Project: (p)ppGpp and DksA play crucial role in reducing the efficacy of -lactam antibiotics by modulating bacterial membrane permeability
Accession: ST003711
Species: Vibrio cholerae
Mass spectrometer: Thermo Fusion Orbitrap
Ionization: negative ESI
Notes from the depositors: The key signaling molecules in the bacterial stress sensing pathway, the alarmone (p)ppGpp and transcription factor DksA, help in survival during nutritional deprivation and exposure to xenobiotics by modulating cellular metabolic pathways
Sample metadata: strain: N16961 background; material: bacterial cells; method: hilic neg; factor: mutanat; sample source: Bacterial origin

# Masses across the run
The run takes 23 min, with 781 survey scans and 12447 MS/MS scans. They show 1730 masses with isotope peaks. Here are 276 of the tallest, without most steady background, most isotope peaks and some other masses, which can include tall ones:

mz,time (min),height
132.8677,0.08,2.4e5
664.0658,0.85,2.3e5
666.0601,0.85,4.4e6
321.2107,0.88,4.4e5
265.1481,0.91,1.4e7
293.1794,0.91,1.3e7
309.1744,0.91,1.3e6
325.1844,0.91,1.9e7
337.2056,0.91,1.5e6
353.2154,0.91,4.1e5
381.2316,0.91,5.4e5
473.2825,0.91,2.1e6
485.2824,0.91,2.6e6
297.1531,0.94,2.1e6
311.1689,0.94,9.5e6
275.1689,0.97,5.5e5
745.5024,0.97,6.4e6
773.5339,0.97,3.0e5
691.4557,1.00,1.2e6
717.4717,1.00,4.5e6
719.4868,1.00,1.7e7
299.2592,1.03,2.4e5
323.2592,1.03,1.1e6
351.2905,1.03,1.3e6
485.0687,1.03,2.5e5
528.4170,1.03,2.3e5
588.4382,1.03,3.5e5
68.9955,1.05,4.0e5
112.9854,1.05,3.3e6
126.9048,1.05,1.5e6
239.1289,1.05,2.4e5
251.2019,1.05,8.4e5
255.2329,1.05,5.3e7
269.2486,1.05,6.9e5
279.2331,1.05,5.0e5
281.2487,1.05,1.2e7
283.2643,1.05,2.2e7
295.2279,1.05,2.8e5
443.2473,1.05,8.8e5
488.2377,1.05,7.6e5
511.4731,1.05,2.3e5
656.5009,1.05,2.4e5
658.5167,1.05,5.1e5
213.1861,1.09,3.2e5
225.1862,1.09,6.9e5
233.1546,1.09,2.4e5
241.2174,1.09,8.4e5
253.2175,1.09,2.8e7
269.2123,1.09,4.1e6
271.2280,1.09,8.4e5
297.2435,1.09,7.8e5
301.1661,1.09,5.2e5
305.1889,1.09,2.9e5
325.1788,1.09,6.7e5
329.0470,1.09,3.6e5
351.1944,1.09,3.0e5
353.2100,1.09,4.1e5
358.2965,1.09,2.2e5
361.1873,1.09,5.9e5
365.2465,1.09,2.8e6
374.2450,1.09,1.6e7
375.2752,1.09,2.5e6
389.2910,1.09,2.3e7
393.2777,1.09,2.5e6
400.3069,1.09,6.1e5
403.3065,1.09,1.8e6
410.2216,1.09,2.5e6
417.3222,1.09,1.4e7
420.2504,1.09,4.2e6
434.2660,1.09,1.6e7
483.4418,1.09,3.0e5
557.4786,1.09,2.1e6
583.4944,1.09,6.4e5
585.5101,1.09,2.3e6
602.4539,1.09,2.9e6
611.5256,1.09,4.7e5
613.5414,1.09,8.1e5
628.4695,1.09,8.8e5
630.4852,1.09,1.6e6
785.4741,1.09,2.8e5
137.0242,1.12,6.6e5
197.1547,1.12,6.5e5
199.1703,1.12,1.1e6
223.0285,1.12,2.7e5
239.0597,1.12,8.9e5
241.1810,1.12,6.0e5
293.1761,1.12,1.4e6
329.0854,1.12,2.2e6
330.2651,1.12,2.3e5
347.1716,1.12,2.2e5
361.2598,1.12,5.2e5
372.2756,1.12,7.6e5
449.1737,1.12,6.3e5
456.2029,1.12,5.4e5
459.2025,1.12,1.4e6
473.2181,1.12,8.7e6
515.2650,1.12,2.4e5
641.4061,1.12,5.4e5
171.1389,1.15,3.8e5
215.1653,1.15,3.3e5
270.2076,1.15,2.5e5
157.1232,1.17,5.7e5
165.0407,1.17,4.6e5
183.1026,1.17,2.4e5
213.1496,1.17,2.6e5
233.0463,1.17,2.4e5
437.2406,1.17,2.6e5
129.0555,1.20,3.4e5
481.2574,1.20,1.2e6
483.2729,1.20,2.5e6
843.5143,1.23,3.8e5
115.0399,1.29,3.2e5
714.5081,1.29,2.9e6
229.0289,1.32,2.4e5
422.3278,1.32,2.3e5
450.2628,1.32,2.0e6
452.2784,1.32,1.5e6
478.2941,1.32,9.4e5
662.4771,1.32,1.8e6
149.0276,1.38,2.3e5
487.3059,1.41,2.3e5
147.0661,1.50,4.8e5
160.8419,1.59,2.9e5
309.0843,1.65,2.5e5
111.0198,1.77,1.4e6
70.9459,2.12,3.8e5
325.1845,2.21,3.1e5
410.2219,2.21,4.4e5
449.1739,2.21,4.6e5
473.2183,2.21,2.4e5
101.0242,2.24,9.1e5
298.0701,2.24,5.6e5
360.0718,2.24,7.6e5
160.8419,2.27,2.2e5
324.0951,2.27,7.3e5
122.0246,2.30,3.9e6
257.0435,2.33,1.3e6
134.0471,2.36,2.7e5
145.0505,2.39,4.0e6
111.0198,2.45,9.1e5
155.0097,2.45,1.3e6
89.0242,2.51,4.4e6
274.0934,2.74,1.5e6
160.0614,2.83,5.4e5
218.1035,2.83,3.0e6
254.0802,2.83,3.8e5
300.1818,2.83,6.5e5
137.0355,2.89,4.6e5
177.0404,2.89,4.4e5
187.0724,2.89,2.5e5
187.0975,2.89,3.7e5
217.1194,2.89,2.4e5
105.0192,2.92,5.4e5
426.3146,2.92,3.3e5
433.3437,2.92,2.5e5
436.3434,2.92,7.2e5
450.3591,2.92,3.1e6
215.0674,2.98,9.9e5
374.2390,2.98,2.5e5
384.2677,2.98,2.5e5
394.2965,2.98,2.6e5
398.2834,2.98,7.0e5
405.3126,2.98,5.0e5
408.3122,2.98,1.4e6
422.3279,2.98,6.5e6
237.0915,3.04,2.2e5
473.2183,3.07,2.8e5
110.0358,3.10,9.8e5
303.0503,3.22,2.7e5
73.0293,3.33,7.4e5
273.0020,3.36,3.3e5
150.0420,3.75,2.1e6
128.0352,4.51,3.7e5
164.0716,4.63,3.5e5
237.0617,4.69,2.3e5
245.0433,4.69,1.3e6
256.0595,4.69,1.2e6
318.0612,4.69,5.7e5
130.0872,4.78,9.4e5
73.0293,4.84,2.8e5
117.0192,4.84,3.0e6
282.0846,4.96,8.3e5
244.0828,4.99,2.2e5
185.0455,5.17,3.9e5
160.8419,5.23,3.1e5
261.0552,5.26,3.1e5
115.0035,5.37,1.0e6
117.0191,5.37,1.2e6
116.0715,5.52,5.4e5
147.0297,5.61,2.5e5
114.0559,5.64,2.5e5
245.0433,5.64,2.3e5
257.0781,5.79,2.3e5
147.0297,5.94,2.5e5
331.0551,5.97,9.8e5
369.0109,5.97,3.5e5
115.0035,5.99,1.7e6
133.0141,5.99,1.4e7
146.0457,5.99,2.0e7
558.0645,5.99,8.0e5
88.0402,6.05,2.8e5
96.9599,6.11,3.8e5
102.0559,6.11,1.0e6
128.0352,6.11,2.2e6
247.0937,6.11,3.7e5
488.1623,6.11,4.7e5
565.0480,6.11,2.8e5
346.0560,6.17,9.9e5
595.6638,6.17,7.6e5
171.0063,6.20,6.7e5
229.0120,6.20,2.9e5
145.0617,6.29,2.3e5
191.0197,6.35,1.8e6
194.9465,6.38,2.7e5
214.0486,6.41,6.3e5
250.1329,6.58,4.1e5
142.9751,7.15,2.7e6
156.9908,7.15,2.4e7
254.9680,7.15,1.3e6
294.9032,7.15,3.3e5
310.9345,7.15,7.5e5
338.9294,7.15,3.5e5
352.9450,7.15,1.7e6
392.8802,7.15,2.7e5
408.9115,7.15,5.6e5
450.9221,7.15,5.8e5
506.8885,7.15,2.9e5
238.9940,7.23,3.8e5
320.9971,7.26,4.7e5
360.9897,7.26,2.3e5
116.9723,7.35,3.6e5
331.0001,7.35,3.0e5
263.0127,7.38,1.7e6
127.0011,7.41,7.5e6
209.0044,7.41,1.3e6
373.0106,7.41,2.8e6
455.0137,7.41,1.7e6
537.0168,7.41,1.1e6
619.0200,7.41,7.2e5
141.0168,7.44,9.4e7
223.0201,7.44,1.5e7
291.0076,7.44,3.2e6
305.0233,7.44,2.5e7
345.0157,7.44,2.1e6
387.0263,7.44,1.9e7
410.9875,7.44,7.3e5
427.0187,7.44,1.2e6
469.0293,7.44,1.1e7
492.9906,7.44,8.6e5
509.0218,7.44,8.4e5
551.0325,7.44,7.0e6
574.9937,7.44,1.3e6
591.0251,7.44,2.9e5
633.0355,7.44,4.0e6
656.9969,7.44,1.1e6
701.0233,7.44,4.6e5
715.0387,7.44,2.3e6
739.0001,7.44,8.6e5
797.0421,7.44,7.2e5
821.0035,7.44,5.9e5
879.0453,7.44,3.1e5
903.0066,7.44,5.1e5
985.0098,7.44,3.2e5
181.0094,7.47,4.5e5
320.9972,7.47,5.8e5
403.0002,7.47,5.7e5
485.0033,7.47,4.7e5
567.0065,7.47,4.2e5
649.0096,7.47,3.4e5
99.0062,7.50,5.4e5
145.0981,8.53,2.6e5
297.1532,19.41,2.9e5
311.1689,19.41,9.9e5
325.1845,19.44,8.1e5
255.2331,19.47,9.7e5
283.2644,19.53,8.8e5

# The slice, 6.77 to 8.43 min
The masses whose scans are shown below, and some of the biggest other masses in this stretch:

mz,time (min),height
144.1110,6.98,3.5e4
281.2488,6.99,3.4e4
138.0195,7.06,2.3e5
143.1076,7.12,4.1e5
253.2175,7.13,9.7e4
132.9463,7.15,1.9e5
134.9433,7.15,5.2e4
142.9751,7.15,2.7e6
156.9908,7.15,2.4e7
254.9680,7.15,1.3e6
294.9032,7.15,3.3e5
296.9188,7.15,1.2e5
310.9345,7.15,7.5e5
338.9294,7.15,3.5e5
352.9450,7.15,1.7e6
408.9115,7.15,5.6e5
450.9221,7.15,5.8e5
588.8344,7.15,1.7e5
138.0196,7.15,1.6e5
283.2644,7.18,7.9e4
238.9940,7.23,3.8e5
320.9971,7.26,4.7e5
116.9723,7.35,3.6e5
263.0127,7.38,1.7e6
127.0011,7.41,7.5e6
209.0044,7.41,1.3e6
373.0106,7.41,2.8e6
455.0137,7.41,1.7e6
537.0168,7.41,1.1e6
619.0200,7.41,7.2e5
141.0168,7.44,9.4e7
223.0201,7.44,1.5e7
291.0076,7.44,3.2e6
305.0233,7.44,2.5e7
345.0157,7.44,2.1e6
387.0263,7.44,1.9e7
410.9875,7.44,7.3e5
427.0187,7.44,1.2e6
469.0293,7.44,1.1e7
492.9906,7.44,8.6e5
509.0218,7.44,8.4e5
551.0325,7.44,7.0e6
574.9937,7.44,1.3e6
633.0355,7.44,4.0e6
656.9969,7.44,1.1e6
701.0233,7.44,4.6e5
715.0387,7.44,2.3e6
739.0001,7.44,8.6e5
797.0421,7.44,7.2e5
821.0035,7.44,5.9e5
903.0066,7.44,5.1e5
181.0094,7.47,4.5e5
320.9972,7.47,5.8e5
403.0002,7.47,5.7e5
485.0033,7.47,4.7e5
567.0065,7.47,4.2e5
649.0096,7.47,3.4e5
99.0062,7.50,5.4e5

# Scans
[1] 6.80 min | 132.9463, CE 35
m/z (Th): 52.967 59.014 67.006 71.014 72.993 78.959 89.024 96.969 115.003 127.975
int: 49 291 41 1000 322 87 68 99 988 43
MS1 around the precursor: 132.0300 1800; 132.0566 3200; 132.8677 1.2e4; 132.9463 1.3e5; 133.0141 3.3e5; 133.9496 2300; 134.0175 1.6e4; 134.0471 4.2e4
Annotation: No confident formula. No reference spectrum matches. The spectrum may be mixed.

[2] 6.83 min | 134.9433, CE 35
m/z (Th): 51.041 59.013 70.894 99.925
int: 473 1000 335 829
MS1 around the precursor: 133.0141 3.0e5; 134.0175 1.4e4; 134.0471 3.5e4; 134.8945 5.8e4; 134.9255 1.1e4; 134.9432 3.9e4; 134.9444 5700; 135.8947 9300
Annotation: Reads as inorganic or metal-containing ion. A better scan would help confirm this. The spectrum may be mixed.

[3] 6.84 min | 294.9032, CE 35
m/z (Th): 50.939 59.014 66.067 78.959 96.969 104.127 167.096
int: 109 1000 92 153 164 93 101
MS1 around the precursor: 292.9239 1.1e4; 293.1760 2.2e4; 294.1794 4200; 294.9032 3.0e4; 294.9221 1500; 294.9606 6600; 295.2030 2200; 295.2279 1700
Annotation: Likely salt cluster ion: C4H6O8ClK2-. A better scan would help confirm this.

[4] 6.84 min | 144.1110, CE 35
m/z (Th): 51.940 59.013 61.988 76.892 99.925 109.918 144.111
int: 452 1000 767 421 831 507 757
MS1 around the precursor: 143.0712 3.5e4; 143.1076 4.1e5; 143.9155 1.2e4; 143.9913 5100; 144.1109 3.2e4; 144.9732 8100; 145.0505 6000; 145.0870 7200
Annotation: Tentative composition C8H15O2-. What was isolated is the M+1 isotope of that ion.

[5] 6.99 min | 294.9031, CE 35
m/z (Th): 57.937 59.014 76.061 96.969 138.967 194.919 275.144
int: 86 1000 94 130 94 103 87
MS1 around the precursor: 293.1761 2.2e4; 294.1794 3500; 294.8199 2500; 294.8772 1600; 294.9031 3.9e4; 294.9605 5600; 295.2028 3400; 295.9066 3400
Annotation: Likely salt cluster ion: C4H6O8ClK2-. A better scan would help confirm this.

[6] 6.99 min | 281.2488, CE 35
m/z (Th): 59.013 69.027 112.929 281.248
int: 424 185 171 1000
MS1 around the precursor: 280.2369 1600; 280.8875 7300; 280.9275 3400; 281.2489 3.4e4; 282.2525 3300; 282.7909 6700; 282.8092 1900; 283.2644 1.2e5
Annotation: Tentative composition C18H33O2-.
Assigned peaks:
281.248 = C18H33O2- (precursor)
59.013 = C2H3O2-

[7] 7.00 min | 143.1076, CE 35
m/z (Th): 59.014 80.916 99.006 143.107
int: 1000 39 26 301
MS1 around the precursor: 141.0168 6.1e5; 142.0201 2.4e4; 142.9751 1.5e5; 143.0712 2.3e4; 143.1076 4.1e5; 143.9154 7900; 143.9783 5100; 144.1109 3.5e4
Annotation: Ion C8H15O2-, likely [M-H]- of C8H16O2; structure open.
Possible structures for C8H16O2 [M-H]- (probability):
octanoate, CCCCCCCC(=O)O: 0.09
Hexyl acetate, CCCCCCOC(C)=O: 0.06
3,3-dimethylhexanoic acid, CCCC(C)(C)CC(=O)O: 0.03
oct-4-ene-1,2-diol, CCCC=CCC(O)CO: 0.03
3,5-dimethylhexanoic acid, CC(C)CC(C)CC(=O)O: 0.03
none of these: 0.76
Assigned peaks:
143.107 = C8H15O2- (precursor)
59.014 = C2H3O2-

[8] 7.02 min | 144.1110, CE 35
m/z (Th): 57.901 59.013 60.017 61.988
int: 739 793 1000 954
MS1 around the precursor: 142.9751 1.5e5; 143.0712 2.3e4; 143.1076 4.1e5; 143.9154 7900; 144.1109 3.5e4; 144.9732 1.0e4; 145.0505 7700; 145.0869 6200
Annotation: The ion is C8H15O2-. What was isolated is the M+1 isotope of that ion.

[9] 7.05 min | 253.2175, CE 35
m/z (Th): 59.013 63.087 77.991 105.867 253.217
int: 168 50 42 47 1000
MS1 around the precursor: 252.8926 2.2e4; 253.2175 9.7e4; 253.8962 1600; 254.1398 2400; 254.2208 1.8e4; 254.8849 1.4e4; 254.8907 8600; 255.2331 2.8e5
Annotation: Tentative composition C16H29O2-.
Possible structures for C16H30O2 [M-H]- (probability):
11Z-Tetradecenyl acetate, CCC=CCCCCCCCCCCOC(C)=O: 0.25
none of these: 0.75
Assigned peaks:
253.217 = C16H29O2- (precursor)
59.013 = C2H3O2-

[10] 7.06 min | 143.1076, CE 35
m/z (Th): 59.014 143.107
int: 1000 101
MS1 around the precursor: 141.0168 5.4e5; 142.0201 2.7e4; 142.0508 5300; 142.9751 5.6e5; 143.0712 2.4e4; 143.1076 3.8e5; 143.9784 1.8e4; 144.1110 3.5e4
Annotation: Ion C8H15O2-, likely [M-H]- of C8H16O2; structure open. A better scan would help confirm this. The spectrum may be mixed.
Possible structures for C8H16O2 [M-H]- (probability):
octanoate, CCCCCCCC(=O)O: 0.07
Hexyl acetate, CCCCCCOC(C)=O: 0.05
3,3-dimethylhexanoic acid, CCCC(C)(C)CC(=O)O: 0.03
oct-4-ene-1,2-diol, CCCC=CCC(O)CO: 0.03
none of these: 0.82
Assigned peaks:
143.107 = C8H15O2- (precursor)
59.014 = C2H3O2-

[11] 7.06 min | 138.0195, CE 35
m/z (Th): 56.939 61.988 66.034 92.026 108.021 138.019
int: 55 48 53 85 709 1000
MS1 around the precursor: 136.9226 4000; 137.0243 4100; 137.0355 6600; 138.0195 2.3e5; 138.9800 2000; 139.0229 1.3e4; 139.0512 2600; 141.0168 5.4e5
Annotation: Ion C6H4NO3-, likely [M-H]- of C6H5NO3; structure open.

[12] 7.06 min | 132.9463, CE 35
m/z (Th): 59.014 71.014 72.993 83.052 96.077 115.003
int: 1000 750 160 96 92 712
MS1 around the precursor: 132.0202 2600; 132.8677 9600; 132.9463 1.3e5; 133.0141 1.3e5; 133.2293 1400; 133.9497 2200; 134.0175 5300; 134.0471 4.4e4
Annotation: No confident formula. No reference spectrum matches. The spectrum may be mixed.

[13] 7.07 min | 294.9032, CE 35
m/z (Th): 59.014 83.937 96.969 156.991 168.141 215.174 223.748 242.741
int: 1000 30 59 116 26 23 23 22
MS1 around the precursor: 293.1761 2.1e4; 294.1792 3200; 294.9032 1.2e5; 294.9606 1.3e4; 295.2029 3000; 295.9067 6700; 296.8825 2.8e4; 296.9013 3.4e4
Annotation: Likely salt cluster ion: C4H6O8ClK2-.

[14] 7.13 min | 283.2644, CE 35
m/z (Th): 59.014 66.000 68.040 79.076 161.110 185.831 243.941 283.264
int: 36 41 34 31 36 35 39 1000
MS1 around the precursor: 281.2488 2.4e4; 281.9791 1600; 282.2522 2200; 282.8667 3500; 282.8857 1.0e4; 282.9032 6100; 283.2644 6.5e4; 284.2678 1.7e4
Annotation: Tentative composition C18H35O2-.

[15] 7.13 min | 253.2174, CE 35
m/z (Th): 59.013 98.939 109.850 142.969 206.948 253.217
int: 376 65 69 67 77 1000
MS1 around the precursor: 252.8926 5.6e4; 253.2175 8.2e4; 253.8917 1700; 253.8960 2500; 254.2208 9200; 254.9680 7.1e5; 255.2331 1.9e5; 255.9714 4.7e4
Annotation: Ion C16H29O2-, likely [M-H]- of C16H30O2; structure open.
Possible structures for C16H30O2 [M-H]- (probability):
11Z-Tetradecenyl acetate, CCC=CCCCCCCCCCCOC(C)=O: 0.25
none of these: 0.75
Assigned peaks:
253.217 = C16H29O2- (precursor)
59.013 = C2H3O2-

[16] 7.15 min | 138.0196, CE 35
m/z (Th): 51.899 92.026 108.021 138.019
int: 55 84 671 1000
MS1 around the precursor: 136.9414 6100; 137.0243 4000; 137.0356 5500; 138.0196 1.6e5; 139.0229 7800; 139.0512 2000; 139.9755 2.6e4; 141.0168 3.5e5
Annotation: Ion C6H4NO3-, likely [M-H]- of C6H5NO3; structure open.

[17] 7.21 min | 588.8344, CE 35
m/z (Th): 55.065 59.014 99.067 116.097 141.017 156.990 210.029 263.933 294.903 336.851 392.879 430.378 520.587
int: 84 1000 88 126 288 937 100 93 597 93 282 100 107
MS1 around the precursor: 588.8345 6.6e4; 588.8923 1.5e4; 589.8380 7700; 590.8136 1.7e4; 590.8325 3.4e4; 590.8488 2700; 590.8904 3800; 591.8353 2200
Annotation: Likely salt cluster ion: C8H7O14ClF3Na4K2-.

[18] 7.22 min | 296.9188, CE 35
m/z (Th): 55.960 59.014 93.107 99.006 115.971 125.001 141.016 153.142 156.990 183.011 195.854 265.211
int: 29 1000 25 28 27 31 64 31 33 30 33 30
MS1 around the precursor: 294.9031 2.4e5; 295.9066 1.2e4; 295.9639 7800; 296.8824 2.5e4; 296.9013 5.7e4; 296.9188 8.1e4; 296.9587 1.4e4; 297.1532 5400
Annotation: Likely salt cluster ion: C3H8O9PK2-. A better scan would help confirm this. The spectrum may be mixed.

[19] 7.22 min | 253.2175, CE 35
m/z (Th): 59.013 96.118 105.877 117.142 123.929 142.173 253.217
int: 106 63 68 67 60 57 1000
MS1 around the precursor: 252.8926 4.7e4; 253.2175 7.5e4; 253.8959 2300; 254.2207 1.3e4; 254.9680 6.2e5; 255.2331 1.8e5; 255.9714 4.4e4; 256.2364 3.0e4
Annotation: Tentative composition C16H29O2-.

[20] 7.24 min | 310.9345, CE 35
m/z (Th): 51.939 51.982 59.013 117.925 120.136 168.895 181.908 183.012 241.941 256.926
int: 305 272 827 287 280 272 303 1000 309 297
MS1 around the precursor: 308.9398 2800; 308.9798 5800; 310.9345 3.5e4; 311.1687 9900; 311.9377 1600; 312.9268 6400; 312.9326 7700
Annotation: Reads as inorganic or metal-containing ion.

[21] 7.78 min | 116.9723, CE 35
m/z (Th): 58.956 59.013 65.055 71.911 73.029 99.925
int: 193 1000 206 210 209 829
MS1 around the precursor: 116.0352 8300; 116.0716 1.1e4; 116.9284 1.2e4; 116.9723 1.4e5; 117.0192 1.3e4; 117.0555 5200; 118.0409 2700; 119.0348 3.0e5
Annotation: No confident formula. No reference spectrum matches.

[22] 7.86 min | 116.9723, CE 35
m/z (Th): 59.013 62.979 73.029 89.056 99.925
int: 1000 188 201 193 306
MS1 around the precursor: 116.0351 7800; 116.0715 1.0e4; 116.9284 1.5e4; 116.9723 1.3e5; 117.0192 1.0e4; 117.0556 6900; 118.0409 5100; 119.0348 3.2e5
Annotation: No confident formula. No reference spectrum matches.

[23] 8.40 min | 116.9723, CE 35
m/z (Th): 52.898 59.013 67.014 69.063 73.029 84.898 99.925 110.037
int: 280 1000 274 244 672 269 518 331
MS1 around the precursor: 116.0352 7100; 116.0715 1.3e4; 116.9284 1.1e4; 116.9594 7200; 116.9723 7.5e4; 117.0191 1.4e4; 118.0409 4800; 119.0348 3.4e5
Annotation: No confident formula. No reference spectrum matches.

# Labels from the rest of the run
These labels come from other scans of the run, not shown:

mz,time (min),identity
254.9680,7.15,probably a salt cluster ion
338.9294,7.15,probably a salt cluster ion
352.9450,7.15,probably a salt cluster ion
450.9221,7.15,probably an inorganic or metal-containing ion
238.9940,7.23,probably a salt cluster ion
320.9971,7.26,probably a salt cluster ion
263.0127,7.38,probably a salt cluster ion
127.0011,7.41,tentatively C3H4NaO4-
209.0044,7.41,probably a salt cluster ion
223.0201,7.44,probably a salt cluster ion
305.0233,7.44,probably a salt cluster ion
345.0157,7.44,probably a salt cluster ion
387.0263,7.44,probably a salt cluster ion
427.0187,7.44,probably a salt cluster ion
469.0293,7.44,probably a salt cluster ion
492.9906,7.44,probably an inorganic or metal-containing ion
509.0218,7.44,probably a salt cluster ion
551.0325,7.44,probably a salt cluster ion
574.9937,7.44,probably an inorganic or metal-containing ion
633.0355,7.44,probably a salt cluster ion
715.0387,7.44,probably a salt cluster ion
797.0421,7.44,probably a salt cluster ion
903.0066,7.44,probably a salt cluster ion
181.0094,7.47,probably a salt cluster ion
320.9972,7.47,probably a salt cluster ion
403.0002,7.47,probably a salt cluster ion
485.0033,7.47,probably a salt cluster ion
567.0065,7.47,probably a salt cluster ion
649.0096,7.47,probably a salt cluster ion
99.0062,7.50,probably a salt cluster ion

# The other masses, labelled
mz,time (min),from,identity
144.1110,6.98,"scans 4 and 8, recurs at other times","perhaps an isotope peak of C8H15O2- (perhaps background, or a peak's tail)"
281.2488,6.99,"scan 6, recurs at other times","tentatively C18H33O2- (perhaps background, or a peak's tail)"
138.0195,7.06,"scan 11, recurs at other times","probably C6H5NO3 [M-H]- (perhaps background, or a peak's tail)"
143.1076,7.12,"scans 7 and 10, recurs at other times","probably C8H16O2 [M-H]- (perhaps background, or a peak's tail)"
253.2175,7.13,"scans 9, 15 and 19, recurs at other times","probably C16H30O2 [M-H]- (perhaps background, or a peak's tail)"
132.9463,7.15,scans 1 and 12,no label
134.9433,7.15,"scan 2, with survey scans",probably an isotope peak of 132.9463
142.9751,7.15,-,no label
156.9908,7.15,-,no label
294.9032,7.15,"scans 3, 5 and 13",probably a salt cluster ion
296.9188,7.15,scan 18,probably a salt cluster ion
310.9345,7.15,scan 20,probably an inorganic or metal-containing ion
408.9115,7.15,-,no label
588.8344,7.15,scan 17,probably a salt cluster ion
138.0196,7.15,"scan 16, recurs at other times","probably C6H5NO3 [M-H]- (perhaps background, or a peak's tail)"
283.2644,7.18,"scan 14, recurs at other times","tentatively C18H35O2- (perhaps background, or a peak's tail)"
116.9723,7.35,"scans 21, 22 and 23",no label
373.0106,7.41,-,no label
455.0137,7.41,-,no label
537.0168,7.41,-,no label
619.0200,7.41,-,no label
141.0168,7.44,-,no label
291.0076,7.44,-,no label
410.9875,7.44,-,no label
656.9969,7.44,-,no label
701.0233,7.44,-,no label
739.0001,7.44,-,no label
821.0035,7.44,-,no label